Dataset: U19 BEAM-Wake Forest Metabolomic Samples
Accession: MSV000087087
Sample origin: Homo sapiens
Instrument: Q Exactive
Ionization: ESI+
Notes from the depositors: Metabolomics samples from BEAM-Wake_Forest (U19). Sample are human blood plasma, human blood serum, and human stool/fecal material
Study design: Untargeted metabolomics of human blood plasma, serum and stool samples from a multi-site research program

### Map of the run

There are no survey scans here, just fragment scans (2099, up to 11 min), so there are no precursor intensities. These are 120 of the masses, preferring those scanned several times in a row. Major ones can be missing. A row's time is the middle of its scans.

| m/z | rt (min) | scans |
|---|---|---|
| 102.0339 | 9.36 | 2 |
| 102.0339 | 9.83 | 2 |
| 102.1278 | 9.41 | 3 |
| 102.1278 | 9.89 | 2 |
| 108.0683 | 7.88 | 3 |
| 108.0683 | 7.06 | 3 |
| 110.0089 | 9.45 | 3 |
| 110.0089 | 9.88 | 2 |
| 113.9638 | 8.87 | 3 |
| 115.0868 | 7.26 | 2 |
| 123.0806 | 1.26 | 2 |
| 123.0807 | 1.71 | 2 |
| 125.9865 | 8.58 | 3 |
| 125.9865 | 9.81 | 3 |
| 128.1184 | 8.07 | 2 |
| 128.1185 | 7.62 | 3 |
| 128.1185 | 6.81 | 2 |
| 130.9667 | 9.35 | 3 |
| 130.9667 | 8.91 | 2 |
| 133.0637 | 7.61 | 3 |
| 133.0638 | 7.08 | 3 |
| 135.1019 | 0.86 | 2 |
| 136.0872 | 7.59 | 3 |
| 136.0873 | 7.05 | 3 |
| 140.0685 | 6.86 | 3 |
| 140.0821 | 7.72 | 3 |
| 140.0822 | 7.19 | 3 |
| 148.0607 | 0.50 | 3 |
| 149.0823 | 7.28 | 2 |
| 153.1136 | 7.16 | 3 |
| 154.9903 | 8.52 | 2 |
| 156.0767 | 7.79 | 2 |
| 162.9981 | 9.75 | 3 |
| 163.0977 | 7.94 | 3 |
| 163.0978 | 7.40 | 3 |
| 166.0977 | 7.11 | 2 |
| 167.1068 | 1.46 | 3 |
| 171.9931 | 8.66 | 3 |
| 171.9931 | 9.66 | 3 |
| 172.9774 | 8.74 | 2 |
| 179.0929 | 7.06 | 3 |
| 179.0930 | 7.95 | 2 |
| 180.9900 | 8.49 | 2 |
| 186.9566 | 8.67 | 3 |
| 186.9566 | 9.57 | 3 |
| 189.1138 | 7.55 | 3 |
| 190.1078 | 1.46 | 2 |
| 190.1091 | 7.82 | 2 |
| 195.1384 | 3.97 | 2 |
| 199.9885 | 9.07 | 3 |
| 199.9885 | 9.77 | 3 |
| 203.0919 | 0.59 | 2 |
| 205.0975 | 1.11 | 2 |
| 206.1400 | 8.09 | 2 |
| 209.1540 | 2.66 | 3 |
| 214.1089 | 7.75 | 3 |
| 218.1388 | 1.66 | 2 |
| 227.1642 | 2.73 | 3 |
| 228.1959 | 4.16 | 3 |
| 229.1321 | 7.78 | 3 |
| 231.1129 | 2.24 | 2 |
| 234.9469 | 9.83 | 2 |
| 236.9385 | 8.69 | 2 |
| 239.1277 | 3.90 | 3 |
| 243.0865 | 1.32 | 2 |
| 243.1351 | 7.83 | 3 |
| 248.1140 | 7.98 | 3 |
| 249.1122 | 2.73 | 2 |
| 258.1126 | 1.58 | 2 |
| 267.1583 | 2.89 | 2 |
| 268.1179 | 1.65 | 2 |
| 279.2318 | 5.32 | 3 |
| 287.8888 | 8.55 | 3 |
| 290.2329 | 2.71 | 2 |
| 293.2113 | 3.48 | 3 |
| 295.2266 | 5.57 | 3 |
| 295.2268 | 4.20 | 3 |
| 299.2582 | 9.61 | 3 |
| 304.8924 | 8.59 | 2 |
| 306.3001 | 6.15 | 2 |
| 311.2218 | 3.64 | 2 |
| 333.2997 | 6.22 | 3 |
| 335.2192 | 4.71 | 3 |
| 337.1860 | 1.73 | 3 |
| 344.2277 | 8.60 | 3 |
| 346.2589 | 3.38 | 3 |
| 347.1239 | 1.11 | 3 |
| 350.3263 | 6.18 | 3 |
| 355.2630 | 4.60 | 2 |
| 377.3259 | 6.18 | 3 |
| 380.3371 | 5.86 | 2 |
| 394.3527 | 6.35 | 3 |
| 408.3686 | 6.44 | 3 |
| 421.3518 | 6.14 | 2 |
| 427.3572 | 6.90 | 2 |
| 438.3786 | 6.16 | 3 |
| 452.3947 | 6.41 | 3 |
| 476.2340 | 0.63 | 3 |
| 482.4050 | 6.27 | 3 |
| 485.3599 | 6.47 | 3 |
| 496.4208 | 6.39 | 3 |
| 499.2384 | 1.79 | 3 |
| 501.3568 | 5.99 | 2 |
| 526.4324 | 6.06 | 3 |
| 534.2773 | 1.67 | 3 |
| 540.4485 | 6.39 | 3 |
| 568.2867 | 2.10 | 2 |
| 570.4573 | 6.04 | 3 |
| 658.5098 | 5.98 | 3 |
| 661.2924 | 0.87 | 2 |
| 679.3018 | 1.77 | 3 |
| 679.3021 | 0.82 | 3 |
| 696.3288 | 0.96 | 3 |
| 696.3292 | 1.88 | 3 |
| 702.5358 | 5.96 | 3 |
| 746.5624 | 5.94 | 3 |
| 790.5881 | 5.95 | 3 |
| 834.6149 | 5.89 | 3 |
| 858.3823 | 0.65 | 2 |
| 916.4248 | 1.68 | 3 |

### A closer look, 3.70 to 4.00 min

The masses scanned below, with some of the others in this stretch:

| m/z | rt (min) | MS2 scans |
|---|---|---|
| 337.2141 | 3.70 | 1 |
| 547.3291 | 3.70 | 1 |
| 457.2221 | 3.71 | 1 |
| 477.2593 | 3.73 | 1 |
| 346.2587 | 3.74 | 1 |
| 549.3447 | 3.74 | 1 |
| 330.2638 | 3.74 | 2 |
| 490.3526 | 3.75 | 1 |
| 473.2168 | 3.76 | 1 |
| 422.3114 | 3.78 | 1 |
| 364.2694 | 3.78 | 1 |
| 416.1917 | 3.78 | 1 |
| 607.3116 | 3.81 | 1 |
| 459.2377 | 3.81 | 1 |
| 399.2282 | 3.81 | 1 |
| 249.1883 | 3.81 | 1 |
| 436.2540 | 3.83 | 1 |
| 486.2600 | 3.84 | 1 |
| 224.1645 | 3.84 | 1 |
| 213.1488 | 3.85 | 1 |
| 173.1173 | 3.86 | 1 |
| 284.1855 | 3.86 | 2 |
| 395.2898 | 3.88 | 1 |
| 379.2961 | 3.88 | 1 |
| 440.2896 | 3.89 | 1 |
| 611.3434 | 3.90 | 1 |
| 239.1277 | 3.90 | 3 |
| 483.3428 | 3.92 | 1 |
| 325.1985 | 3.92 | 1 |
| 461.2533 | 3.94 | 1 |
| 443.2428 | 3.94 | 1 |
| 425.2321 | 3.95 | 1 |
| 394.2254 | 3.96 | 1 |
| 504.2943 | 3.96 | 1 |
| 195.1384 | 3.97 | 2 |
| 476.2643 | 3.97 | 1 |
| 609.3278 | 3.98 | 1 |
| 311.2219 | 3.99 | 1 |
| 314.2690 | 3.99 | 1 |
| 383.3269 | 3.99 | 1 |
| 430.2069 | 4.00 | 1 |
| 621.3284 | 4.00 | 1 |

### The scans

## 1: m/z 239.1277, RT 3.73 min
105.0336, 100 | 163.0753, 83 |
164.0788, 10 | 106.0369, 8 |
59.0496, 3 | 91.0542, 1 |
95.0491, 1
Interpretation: Likely formula C13H18O4 ([M+H]+, ion C13H19O4+). Confidence 0.96.
Peak formulas, by exact mass:
  163.0753: C10H11O2+
  105.0336: C7H5O+

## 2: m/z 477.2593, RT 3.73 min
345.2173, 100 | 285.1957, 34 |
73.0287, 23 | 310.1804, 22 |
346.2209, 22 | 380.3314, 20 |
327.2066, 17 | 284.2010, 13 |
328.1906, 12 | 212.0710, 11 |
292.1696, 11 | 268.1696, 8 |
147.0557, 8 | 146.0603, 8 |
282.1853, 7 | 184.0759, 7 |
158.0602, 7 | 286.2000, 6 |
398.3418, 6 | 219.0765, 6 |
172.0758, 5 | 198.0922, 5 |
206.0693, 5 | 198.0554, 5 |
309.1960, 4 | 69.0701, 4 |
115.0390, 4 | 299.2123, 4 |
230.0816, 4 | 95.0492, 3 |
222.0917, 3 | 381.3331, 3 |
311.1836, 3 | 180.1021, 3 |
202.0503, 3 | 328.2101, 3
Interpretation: Likely formula C25H36N2O7 ([M+H]+, ion C25H37N2O7+). Confidence 0.85.
Peak formulas, by exact mass:
  345.2173: C20H29N2O3+
  328.1906: C20H26NO3+
  327.2066: C20H27N2O2+
  310.1804: C20H24NO2+
  309.1960: C20H25N2O+
  285.1957: C18H25N2O+
  284.2010: C19H26NO+
  282.1853: C19H24NO+
  268.1696: C18H22NO+
  219.0765: C11H11N2O3+
  212.0710: C13H10NO2+
  198.0922: C13H12NO+
  198.0554: C12H8NO2+
  184.0759: C12H10NO+
  172.0758: C11H10NO+
  158.0602: C10H8NO+
  147.0557: C8H7N2O+
  146.0603: C9H8NO+
  73.0287: C3H5O2+
  69.0701: C5H9+

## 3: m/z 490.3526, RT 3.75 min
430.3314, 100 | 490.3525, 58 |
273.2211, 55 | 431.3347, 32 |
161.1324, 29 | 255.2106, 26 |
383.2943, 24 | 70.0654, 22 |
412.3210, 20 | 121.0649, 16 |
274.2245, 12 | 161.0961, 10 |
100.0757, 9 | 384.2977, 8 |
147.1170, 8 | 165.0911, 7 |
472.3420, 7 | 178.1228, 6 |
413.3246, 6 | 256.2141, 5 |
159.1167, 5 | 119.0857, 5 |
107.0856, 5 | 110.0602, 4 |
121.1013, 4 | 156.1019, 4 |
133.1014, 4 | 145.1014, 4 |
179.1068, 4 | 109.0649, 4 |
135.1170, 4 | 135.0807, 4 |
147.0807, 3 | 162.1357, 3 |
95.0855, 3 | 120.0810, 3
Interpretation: Likely formula C29H47NO5 ([M+H]+, ion C29H48NO5+). Confidence 0.93.
Structure candidates for C29H47NO5 [M+H]+, most likely first:
  15% CC(=O)OC1CC(CO)CNC12OC1CC3C4CCC5CC(O)CCC5(C)C4CCC3(C)C1C2C (in silico)
  3% CC(=O)OC1CCC2(C)C(CCC3C2CCC2(C)C3CC3OC4(NCC(CO)CC4O)C(C)C32)C1 (in silico)
  82% not listed
Peak formulas, by exact mass:
  490.3525: C29H48NO5+ (precursor)
  472.3420: C29H46NO4+
  430.3314: C27H44NO3+
  412.3210: C27H42NO2+
  383.2943: C26H39O2+
  273.2211: C19H29O+
  255.2106: C19H27+
  178.1228: C11H16NO+
  165.0911: C10H13O2+
  161.1324: C12H17+
  161.0961: C11H13O+
  159.1167: C12H15+
  156.1019: C8H14NO2+
  147.1170: C11H15+
  121.1013: C9H13+
  121.0649: C8H9O+
  119.0857: C9H11+
  110.0602: C6H8NO+
  107.0856: C8H11+
  100.0757: C5H10NO+
  70.0654: C4H8N+

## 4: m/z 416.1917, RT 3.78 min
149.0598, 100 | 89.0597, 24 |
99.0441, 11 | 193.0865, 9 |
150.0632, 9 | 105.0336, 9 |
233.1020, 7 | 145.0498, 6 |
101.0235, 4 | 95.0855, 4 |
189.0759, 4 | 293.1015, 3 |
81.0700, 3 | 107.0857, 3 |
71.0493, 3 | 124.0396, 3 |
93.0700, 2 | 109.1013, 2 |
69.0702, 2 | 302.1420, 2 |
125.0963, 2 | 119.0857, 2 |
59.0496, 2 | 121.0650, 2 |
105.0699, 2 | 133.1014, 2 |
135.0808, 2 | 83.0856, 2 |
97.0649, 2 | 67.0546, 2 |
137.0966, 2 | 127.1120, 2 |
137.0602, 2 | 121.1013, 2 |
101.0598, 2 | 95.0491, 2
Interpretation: Likely formula C19H26O9 ([M+NH4]+, ion C19H30NO9+). Confidence 0.96. Class: Benzene and substituted derivatives.
Structure candidates for C19H26O9 [M+NH4]+, most likely first:
  21% O=C(CCC(=O)OCCOCCOC(=O)c1ccccc1)OCCOCCO (in silico)
  79% not listed
Peak formulas, by exact mass:
  233.1020: C10H17O6+
  193.0865: C11H13O3+
  149.0598: C9H9O2+
  145.0498: C6H9O4+
  105.0336: C7H5O+
  99.0441: C5H7O2+
  89.0597: C4H9O2+

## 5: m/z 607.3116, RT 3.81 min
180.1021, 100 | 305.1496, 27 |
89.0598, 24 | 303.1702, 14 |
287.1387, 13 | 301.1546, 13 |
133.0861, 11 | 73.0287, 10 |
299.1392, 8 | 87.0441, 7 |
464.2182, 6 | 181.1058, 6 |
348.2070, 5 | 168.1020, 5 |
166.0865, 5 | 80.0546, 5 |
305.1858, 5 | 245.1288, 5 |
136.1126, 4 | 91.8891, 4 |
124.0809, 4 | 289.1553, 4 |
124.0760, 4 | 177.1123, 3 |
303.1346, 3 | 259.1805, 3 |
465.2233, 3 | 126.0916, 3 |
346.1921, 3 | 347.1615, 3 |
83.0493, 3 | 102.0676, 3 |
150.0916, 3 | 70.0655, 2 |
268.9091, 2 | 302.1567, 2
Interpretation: Likely formula C33H42N4O7 ([M+H]+, ion C33H43N4O7+). Confidence 0.92. Class: Tetrapyrroles and derivatives.
Peak formulas, by exact mass:
  464.2182: C26H30N3O5+
  348.2070: C22H26N3O+
  305.1858: C17H25N2O3+
  305.1496: C16H21N2O4+
  303.1702: C17H23N2O3+
  301.1546: C17H21N2O3+
  299.1392: C17H19N2O3+
  287.1387: C16H19N2O3+
  245.1288: C14H17N2O2+
  180.1021: C10H14NO2+
  168.1020: C9H14NO2+
  166.0865: C9H12NO2+
  136.1126: C9H14N+
  87.0441: C4H7O2+
  73.0287: C3H5O2+

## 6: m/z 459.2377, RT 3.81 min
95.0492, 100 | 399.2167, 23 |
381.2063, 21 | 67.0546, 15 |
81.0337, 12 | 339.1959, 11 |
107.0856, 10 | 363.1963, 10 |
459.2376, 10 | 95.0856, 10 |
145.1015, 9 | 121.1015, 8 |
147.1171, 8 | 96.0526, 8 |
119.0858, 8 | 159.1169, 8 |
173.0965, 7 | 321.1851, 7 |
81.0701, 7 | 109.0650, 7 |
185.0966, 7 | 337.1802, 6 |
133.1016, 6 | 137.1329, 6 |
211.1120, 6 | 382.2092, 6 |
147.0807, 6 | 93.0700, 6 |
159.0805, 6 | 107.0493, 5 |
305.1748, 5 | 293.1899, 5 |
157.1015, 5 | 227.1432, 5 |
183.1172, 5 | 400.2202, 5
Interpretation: Composition C26H35O7+; not identified further. Confidence 1.00.
Peak formulas, by exact mass:
  459.2376: C26H35O7+ (precursor)
  399.2167: C24H31O5+
  381.2063: C24H29O4+
  363.1963: C24H27O3+
  339.1959: C22H27O3+
  337.1802: C22H25O3+
  321.1851: C22H25O2+
  305.1748: C18H25O4+
  293.1899: C21H25O+
  227.1432: C16H19O+
  211.1120: C15H15O+
  185.0966: C13H13O+
  183.1172: C14H15+
  173.0965: C12H13O+
  159.1169: C12H15+
  159.0805: C11H11O+
  157.1015: C12H13+
  147.1171: C11H15+
  147.0807: C10H11O+
  145.1015: C11H13+
  137.1329: C10H17+
  133.1016: C10H13+
  121.1015: C9H13+
  119.0858: C9H11+
  109.0650: C7H9O+
  107.0856: C8H11+
  107.0493: C7H7O+
  95.0856: C7H11+
  95.0492: C6H7O+
  93.0700: C7H9+
  81.0701: C6H9+
  81.0337: C5H5O+
  67.0546: C5H7+

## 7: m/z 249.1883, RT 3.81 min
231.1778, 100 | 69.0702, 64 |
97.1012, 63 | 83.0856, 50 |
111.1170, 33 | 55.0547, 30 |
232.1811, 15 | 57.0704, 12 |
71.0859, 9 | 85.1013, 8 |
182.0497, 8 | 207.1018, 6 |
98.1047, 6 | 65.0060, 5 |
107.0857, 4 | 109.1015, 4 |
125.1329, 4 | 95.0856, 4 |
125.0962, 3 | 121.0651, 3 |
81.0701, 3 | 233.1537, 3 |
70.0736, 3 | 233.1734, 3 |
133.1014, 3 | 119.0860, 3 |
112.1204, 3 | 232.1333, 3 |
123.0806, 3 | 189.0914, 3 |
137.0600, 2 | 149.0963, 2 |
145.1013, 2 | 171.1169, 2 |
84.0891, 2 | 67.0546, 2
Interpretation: Likely formula C13H28O2S ([M+H]+, ion C13H29O2S+). Confidence 0.97.
Peak formulas, by exact mass:
  231.1778: C13H27OS+
  111.1170: C8H15+
  109.1015: C8H13+
  107.0857: C8H11+
  97.1012: C7H13+
  85.1013: C6H13+
  83.0856: C6H11+
  71.0859: C5H11+
  69.0702: C5H9+
  65.0060: CH5OS+
  57.0704: C4H9+
  55.0547: C4H7+

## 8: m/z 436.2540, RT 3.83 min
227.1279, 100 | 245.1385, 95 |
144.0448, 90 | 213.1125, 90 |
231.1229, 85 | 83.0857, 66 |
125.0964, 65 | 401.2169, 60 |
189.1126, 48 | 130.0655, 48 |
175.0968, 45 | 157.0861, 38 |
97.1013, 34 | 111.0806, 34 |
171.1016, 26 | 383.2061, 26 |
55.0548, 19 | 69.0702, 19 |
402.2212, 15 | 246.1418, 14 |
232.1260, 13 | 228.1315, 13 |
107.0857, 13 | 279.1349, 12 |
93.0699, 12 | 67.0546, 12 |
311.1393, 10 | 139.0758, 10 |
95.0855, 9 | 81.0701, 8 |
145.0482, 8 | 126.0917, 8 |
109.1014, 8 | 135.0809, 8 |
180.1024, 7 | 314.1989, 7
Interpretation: Composition C20H38NO9+; not identified further. Confidence 0.98.
Peak formulas, by exact mass:
  401.2169: C20H33O8+
  383.2061: C20H31O7+
  245.1385: C12H21O5+
  231.1229: C11H19O5+
  227.1279: C12H19O4+
  213.1125: C11H17O4+
  189.1126: C9H17O4+
  180.1024: C10H14NO2+
  175.0968: C8H15O4+
  171.1016: C9H15O3+
  157.0861: C8H13O3+
  139.0758: C8H11O2+
  135.0809: C9H11O+
  125.0964: C8H13O+
  111.0806: C7H11O+
  109.1014: C8H13+
  107.0857: C8H11+
  97.1013: C7H13+
  95.0855: C7H11+
  93.0699: C7H9+
  83.0857: C6H11+
  81.0701: C6H9+
  69.0702: C5H9+
  67.0546: C5H7+
  55.0548: C4H7+

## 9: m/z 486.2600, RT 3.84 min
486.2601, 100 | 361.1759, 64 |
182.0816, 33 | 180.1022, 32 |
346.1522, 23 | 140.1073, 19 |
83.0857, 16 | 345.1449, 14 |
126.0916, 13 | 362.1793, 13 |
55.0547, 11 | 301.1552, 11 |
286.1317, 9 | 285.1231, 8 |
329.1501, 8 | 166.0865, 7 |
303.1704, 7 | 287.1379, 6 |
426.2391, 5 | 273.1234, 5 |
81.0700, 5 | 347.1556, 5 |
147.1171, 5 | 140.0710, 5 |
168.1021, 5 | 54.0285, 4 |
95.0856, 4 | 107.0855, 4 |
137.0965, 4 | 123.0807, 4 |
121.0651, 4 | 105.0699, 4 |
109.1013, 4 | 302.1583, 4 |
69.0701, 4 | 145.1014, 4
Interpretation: Likely formula C26H35N3O6 ([M+H]+, ion C26H36N3O6+). Confidence 0.73.
Peak formulas, by exact mass:
  486.2601: C26H36N3O6+ (precursor)
  426.2391: C24H32N3O4+
  361.1759: C19H25N2O5+
  346.1522: C18H22N2O5+•
  345.1449: C18H21N2O5+
  329.1501: C18H21N2O4+
  303.1704: C17H23N2O3+
  301.1552: C17H21N2O3+
  286.1317: C16H18N2O3+•
  285.1231: C16H17N2O3+
  273.1234: C15H17N2O3+
  182.0816: C9H12NO3+
  180.1022: C10H14NO2+
  168.1021: C9H14NO2+
  166.0865: C9H12NO2+
  147.1171: C11H15+
  145.1014: C11H13+
  140.1073: C8H14NO+
  140.0710: C7H10NO2+
  137.0965: C9H13O+
  126.0916: C7H12NO+
  123.0807: C8H11O+
  121.0651: C8H9O+
  109.1013: C8H13+
  107.0855: C8H11+
  105.0699: C8H9+
  95.0856: C7H11+
  83.0857: C6H11+
  81.0700: C6H9+
  69.0701: C5H9+
  55.0547: C4H7+

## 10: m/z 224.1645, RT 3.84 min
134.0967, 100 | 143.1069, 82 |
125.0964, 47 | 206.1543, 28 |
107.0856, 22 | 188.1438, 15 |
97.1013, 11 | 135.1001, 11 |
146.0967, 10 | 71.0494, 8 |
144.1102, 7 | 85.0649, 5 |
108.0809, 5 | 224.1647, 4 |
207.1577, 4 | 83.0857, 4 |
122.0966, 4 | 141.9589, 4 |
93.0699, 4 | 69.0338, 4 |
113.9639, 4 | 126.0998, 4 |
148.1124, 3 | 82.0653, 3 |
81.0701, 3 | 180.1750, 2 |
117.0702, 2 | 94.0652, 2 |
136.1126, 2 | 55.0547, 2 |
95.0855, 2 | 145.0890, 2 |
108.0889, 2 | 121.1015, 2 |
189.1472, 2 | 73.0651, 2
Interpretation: Composition C13H22NO2+; not identified further. Confidence 1.00.
Peak formulas, by exact mass:
  224.1647: C13H22NO2+ (precursor)
  206.1543: C13H20NO+
  188.1438: C13H18N+
  146.0967: C10H12N+
  143.1069: C8H15O2+
  134.0967: C9H12N+
  125.0964: C8H13O+
  108.0809: C7H10N+
  107.0856: C8H11+
  97.1013: C7H13+
  85.0649: C5H9O+
  71.0494: C4H7O+

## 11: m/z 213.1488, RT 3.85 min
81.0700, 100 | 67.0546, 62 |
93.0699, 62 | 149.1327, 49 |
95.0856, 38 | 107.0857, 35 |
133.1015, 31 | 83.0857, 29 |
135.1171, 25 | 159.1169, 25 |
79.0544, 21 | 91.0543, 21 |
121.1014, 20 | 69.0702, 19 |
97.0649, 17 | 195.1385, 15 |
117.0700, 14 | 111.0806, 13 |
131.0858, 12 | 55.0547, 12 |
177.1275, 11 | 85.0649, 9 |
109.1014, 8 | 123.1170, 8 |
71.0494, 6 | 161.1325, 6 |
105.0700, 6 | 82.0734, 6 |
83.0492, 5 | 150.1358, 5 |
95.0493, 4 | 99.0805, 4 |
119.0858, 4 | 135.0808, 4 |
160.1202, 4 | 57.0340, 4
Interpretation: Composition C12H21O3+; not identified further. Confidence 1.00.
Peak formulas, by exact mass:
  195.1385: C12H19O2+
  177.1275: C12H17O+
  159.1169: C12H15+
  149.1327: C11H17+
  135.1171: C10H15+
  133.1015: C10H13+
  131.0858: C10H11+
  123.1170: C9H15+
  121.1014: C9H13+
  117.0700: C9H9+
  111.0806: C7H11O+
  109.1014: C8H13+
  107.0857: C8H11+
  105.0700: C8H9+
  99.0805: C6H11O+
  97.0649: C6H9O+
  95.0856: C7H11+
  95.0493: C6H7O+
  93.0699: C7H9+
  91.0543: C7H7+
  85.0649: C5H9O+
  83.0857: C6H11+
  83.0492: C5H7O+
  81.0700: C6H9+
  79.0544: C6H7+
  71.0494: C4H7O+
  69.0702: C5H9+
  67.0546: C5H7+
  55.0547: C4H7+

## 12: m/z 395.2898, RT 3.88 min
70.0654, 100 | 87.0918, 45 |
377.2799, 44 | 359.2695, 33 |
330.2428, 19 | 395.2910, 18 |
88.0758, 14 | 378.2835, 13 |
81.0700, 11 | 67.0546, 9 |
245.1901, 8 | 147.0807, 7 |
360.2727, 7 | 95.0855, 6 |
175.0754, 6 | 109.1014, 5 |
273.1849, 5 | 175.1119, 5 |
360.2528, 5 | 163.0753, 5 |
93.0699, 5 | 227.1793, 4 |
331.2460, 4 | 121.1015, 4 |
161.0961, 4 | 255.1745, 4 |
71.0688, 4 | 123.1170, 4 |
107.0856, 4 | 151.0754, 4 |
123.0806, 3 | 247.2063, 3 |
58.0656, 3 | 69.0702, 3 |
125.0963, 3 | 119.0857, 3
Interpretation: Likely formula C22H38N2O4 ([M+H]+, ion C22H39N2O4+). Confidence 0.84.
Peak formulas, by exact mass:
  395.2910: C22H39N2O4+ (precursor)
  377.2799: C22H37N2O3+
  360.2528: C22H34NO3+
  359.2695: C22H35N2O2+
  330.2428: C21H32NO2+
  245.1901: C17H25O+
  175.1119: C12H15O+
  175.0754: C11H11O2+
  163.0753: C10H11O2+
  161.0961: C11H13O+
  147.0807: C10H11O+
  121.1015: C9H13+
  109.1014: C8H13+
  95.0855: C7H11+
  93.0699: C7H9+
  88.0758: C4H10NO+
  87.0918: C4H11N2+
  81.0700: C6H9+
  70.0654: C4H8N+
  67.0546: C5H7+

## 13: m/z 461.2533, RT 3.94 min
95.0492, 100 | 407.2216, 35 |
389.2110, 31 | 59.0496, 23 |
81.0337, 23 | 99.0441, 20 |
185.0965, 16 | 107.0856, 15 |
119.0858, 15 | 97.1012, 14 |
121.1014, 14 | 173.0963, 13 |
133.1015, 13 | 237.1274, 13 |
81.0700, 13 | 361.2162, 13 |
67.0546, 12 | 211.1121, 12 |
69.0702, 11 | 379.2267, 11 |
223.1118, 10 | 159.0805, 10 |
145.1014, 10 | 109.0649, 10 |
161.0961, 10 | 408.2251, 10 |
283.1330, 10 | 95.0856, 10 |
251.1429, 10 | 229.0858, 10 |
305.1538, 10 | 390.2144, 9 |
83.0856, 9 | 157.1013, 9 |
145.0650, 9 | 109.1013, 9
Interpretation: Likely formula C26H36O7 ([M+H]+, ion C26H37O7+). Confidence 0.95.
Peak formulas, by exact mass:
  407.2216: C26H31O4+
  389.2110: C26H29O3+
  379.2267: C25H31O3+
  361.2162: C25H29O2+
  283.1330: C18H19O3+
  251.1429: C18H19O+
  237.1274: C17H17O+
  229.0858: C14H13O3+
  223.1118: C16H15O+
  211.1121: C15H15O+
  185.0965: C13H13O+
  173.0963: C12H13O+
  161.0961: C11H13O+
  159.0805: C11H11O+
  157.1013: C12H13+
  145.1014: C11H13+
  145.0650: C10H9O+
  133.1015: C10H13+
  121.1014: C9H13+
  119.0858: C9H11+
  109.1013: C8H13+
  109.0649: C7H9O+
  107.0856: C8H11+
  99.0441: C5H7O2+
  97.1012: C7H13+
  95.0856: C7H11+
  95.0492: C6H7O+
  83.0856: C6H11+
  81.0700: C6H9+
  81.0337: C5H5O+
  69.0702: C5H9+
  67.0546: C5H7+
  59.0496: C3H7O+

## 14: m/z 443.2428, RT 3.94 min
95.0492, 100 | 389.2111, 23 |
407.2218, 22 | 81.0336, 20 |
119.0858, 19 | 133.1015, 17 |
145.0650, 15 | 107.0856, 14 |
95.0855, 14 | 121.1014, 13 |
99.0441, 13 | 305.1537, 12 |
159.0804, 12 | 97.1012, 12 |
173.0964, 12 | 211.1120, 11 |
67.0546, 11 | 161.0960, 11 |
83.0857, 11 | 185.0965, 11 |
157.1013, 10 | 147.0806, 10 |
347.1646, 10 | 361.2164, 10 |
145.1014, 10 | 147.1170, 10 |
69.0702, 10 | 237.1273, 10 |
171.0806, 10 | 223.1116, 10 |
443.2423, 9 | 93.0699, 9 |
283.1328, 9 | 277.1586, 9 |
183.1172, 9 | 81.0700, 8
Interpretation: Comes out with scan 13, and together they fit one molecule, C26H36O7, as [M+H]+ there and [M+H-H2O]+ here. That would make the ion C26H35O6+.
Peak formulas, by exact mass:
  443.2423: C26H35O6+ (precursor)
  407.2218: C26H31O4+
  389.2111: C26H29O3+
  361.2164: C25H29O2+
  347.1646: C23H23O3+
  283.1328: C18H19O3+
  277.1586: C20H21O+
  237.1273: C17H17O+
  223.1116: C16H15O+
  211.1120: C15H15O+
  185.0965: C13H13O+
  183.1172: C14H15+
  173.0964: C12H13O+
  171.0806: C12H11O+
  161.0960: C11H13O+
  159.0804: C11H11O+
  157.1013: C12H13+
  147.1170: C11H15+
  147.0806: C10H11O+
  145.1014: C11H13+
  145.0650: C10H9O+
  133.1015: C10H13+
  121.1014: C9H13+
  119.0858: C9H11+
  107.0856: C8H11+
  99.0441: C5H7O2+
  97.1012: C7H13+
  95.0855: C7H11+
  95.0492: C6H7O+
  93.0699: C7H9+
  83.0857: C6H11+
  81.0700: C6H9+
  81.0336: C5H5O+
  69.0702: C5H9+
  67.0546: C5H7+

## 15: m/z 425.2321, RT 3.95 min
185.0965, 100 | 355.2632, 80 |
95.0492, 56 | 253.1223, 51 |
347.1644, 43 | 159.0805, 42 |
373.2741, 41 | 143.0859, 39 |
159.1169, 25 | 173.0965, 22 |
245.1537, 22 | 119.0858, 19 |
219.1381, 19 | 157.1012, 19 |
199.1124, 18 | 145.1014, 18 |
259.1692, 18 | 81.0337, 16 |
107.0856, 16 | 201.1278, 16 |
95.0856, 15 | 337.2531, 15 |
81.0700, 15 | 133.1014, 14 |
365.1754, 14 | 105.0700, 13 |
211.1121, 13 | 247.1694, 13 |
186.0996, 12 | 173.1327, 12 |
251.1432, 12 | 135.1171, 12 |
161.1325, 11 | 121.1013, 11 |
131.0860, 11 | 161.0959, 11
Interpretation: Appears at about the same time as scan 13, and together they fit one molecule, C26H36O7, as [M+H]+ there and [M+H-2H2O]+ here. The ion is then C26H33O5+.
Peak formulas, by exact mass:
  365.1754: C23H25O4+
  347.1644: C23H23O3+
  337.2531: C24H33O+
  259.1692: C17H23O2+
  253.1223: C17H17O2+
  251.1432: C18H19O+
  247.1694: C16H23O2+
  245.1537: C16H21O2+
  219.1381: C14H19O2+
  211.1121: C15H15O+
  201.1278: C14H17O+
  199.1124: C14H15O+
  185.0965: C13H13O+
  173.1327: C13H17+
  173.0965: C12H13O+
  161.1325: C12H17+
  161.0959: C11H13O+
  159.1169: C12H15+
  159.0805: C11H11O+
  157.1012: C12H13+
  145.1014: C11H13+
  143.0859: C11H11+
  135.1171: C10H15+
  133.1014: C10H13+
  131.0860: C10H11+
  121.1013: C9H13+
  119.0858: C9H11+
  107.0856: C8H11+
  105.0700: C8H9+
  95.0856: C7H11+
  95.0492: C6H7O+
  81.0700: C6H9+
  81.0337: C5H5O+

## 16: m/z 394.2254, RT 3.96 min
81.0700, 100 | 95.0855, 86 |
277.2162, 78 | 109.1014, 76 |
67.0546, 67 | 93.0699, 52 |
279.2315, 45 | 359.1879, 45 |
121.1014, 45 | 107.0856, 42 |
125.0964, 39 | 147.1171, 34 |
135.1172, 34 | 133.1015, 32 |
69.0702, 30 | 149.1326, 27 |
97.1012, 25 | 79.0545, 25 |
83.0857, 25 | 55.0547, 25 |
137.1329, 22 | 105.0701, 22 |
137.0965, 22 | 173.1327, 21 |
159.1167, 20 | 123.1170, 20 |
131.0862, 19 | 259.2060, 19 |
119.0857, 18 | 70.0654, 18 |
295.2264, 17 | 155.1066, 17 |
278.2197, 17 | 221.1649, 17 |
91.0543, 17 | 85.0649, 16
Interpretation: Likely formula C18H32O6S ([M+NH4]+, ion C18H36NO6S+). Confidence 0.90. Class: Fatty Acyls.
Peak formulas, by exact mass:
  359.1879: C18H31O5S+
  295.2264: C18H31O3+
  173.1327: C13H17+
  159.1167: C12H15+
  155.1066: C9H15O2+
  149.1326: C11H17+
  147.1171: C11H15+
  137.1329: C10H17+
  137.0965: C9H13O+
  135.1172: C10H15+
  133.1015: C10H13+
  131.0862: C10H11+
  125.0964: C8H13O+
  123.1170: C9H15+
  121.1014: C9H13+
  119.0857: C9H11+
  109.1014: C8H13+
  107.0856: C8H11+
  105.0701: C8H9+
  97.1012: C7H13+
  95.0855: C7H11+
  93.0699: C7H9+
  91.0543: C7H7+
  85.0649: C5H9O+
  83.0857: C6H11+
  81.0700: C6H9+
  79.0545: C6H7+
  69.0702: C5H9+
  67.0546: C5H7+
  55.0547: C4H7+

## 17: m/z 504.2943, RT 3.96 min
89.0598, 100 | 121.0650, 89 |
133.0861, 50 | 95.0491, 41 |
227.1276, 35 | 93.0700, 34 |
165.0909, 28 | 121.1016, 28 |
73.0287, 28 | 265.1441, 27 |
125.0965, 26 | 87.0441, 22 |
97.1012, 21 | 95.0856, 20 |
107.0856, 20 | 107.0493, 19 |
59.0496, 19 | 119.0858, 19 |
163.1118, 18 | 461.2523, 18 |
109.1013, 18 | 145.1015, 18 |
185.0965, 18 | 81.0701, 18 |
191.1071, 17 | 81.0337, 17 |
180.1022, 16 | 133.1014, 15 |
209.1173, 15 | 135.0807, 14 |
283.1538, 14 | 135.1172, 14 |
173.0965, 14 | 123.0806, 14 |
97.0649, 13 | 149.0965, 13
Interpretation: Likely formula C28H38O7 ([M+NH4]+, ion C28H42NO7+). A better scan would help confirm this. Confidence 0.87.
Peak formulas, by exact mass:
  461.2523: C26H37O7+
  283.1538: C15H23O5+
  265.1441: C15H21O4+
  227.1276: C12H19O4+
  209.1173: C12H17O3+
  191.1071: C12H15O2+
  185.0965: C13H13O+
  180.1022: C10H14NO2+
  173.0965: C12H13O+
  165.0909: C10H13O2+
  163.1118: C11H15O+
  149.0965: C10H13O+
  145.1015: C11H13+
  135.1172: C10H15+
  135.0807: C9H11O+
  133.1014: C10H13+
  125.0965: C8H13O+
  123.0806: C8H11O+
  121.1016: C9H13+
  121.0650: C8H9O+
  119.0858: C9H11+
  109.1013: C8H13+
  107.0856: C8H11+
  107.0493: C7H7O+
  97.1012: C7H13+
  97.0649: C6H9O+
  95.0856: C7H11+
  95.0491: C6H7O+
  93.0700: C7H9+
  87.0441: C4H7O2+
  81.0701: C6H9+
  81.0337: C5H5O+
  73.0287: C3H5O2+
  59.0496: C3H7O+

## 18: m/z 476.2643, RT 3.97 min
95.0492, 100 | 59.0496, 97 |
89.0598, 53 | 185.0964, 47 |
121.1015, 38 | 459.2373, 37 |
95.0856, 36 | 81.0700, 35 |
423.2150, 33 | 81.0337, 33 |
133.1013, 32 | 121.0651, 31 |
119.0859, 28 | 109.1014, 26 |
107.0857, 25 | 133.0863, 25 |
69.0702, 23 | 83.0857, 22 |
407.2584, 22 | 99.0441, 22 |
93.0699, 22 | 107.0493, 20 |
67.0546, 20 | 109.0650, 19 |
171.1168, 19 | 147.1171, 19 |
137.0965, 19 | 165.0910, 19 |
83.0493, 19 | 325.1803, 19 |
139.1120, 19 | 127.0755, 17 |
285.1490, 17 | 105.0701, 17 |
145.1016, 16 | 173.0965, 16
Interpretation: Ion formula probably C26H38NO7+. Confidence 0.81.
Peak formulas, by exact mass:
  459.2373: C26H35O7+
  325.1803: C21H25O3+
  285.1490: C18H21O3+
  185.0964: C13H13O+
  173.0965: C12H13O+
  171.1168: C13H15+
  165.0910: C10H13O2+
  147.1171: C11H15+
  145.1016: C11H13+
  139.1120: C9H15O+
  137.0965: C9H13O+
  133.1013: C10H13+
  127.0755: C7H11O2+
  121.1015: C9H13+
  121.0651: C8H9O+
  119.0859: C9H11+
  109.1014: C8H13+
  109.0650: C7H9O+
  107.0857: C8H11+
  107.0493: C7H7O+
  105.0701: C8H9+
  99.0441: C5H7O2+
  95.0856: C7H11+
  95.0492: C6H7O+
  93.0699: C7H9+
  83.0857: C6H11+
  83.0493: C5H7O+
  81.0700: C6H9+
  81.0337: C5H5O+
  69.0702: C5H9+
  67.0546: C5H7+
  59.0496: C3H7O+

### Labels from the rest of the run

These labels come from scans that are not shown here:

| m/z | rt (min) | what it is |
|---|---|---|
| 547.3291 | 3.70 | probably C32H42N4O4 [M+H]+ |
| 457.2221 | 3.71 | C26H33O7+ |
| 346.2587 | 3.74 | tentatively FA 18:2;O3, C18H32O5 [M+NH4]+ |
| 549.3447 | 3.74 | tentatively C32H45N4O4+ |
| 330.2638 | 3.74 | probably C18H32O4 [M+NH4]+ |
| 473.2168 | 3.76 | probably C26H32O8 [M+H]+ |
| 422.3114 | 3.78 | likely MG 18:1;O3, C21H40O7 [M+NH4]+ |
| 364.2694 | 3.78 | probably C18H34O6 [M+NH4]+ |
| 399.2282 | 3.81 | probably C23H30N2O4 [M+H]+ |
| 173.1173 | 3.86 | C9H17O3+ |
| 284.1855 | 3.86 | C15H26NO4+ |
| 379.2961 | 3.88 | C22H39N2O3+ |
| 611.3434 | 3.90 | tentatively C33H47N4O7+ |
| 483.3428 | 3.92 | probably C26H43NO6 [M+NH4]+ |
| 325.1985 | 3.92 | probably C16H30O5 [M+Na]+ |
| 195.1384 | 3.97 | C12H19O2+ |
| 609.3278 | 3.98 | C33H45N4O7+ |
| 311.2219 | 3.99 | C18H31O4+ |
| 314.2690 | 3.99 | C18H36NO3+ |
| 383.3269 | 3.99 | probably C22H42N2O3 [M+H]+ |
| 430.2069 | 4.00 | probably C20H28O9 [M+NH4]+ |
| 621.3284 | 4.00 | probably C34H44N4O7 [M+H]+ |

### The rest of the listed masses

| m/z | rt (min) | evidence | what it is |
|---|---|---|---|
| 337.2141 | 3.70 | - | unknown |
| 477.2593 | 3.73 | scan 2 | probably C25H36N2O7 [M+H]+ |
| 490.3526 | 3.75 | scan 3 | probably C29H47NO5 [M+H]+ |
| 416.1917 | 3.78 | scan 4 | probably C19H26O9 [M+NH4]+ |
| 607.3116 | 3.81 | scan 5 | probably C33H42N4O7 [M+H]+ |
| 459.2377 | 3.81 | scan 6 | C26H35O7+ |
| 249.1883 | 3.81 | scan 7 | probably C13H28O2S [M+H]+ |
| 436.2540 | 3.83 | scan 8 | C20H38NO9+ |
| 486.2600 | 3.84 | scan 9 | probably C26H35N3O6 [M+H]+ |
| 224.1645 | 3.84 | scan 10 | C13H22NO2+ |
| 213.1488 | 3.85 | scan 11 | C12H21O3+ |
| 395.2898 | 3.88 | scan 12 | probably C22H38N2O4 [M+H]+ |
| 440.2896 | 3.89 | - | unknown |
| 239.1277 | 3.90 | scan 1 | probably C13H18O4 [M+H]+ |
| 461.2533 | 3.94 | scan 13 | probably C26H36O7 [M+H]+ |
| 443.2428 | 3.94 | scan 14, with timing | probably [M+H-H2O]+ of the molecule that gives 461.2533 (C26H36O7) |
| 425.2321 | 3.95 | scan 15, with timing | probably [M+H-2H2O]+ of the molecule that gives 461.2533 (C26H36O7) |
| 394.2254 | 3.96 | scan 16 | probably C18H32O6S [M+NH4]+ |
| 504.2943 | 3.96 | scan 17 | probably C28H38O7 [M+NH4]+ |
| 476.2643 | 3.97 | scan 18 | tentatively C26H38NO7+ |

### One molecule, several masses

- At 3.94 min, 3 masses probably come from one molecule, C26H36O7: 461.2533 [M+H]+, 443.2428 [M+H-H2O]+ and 425.2321 [M+H-2H2O]+.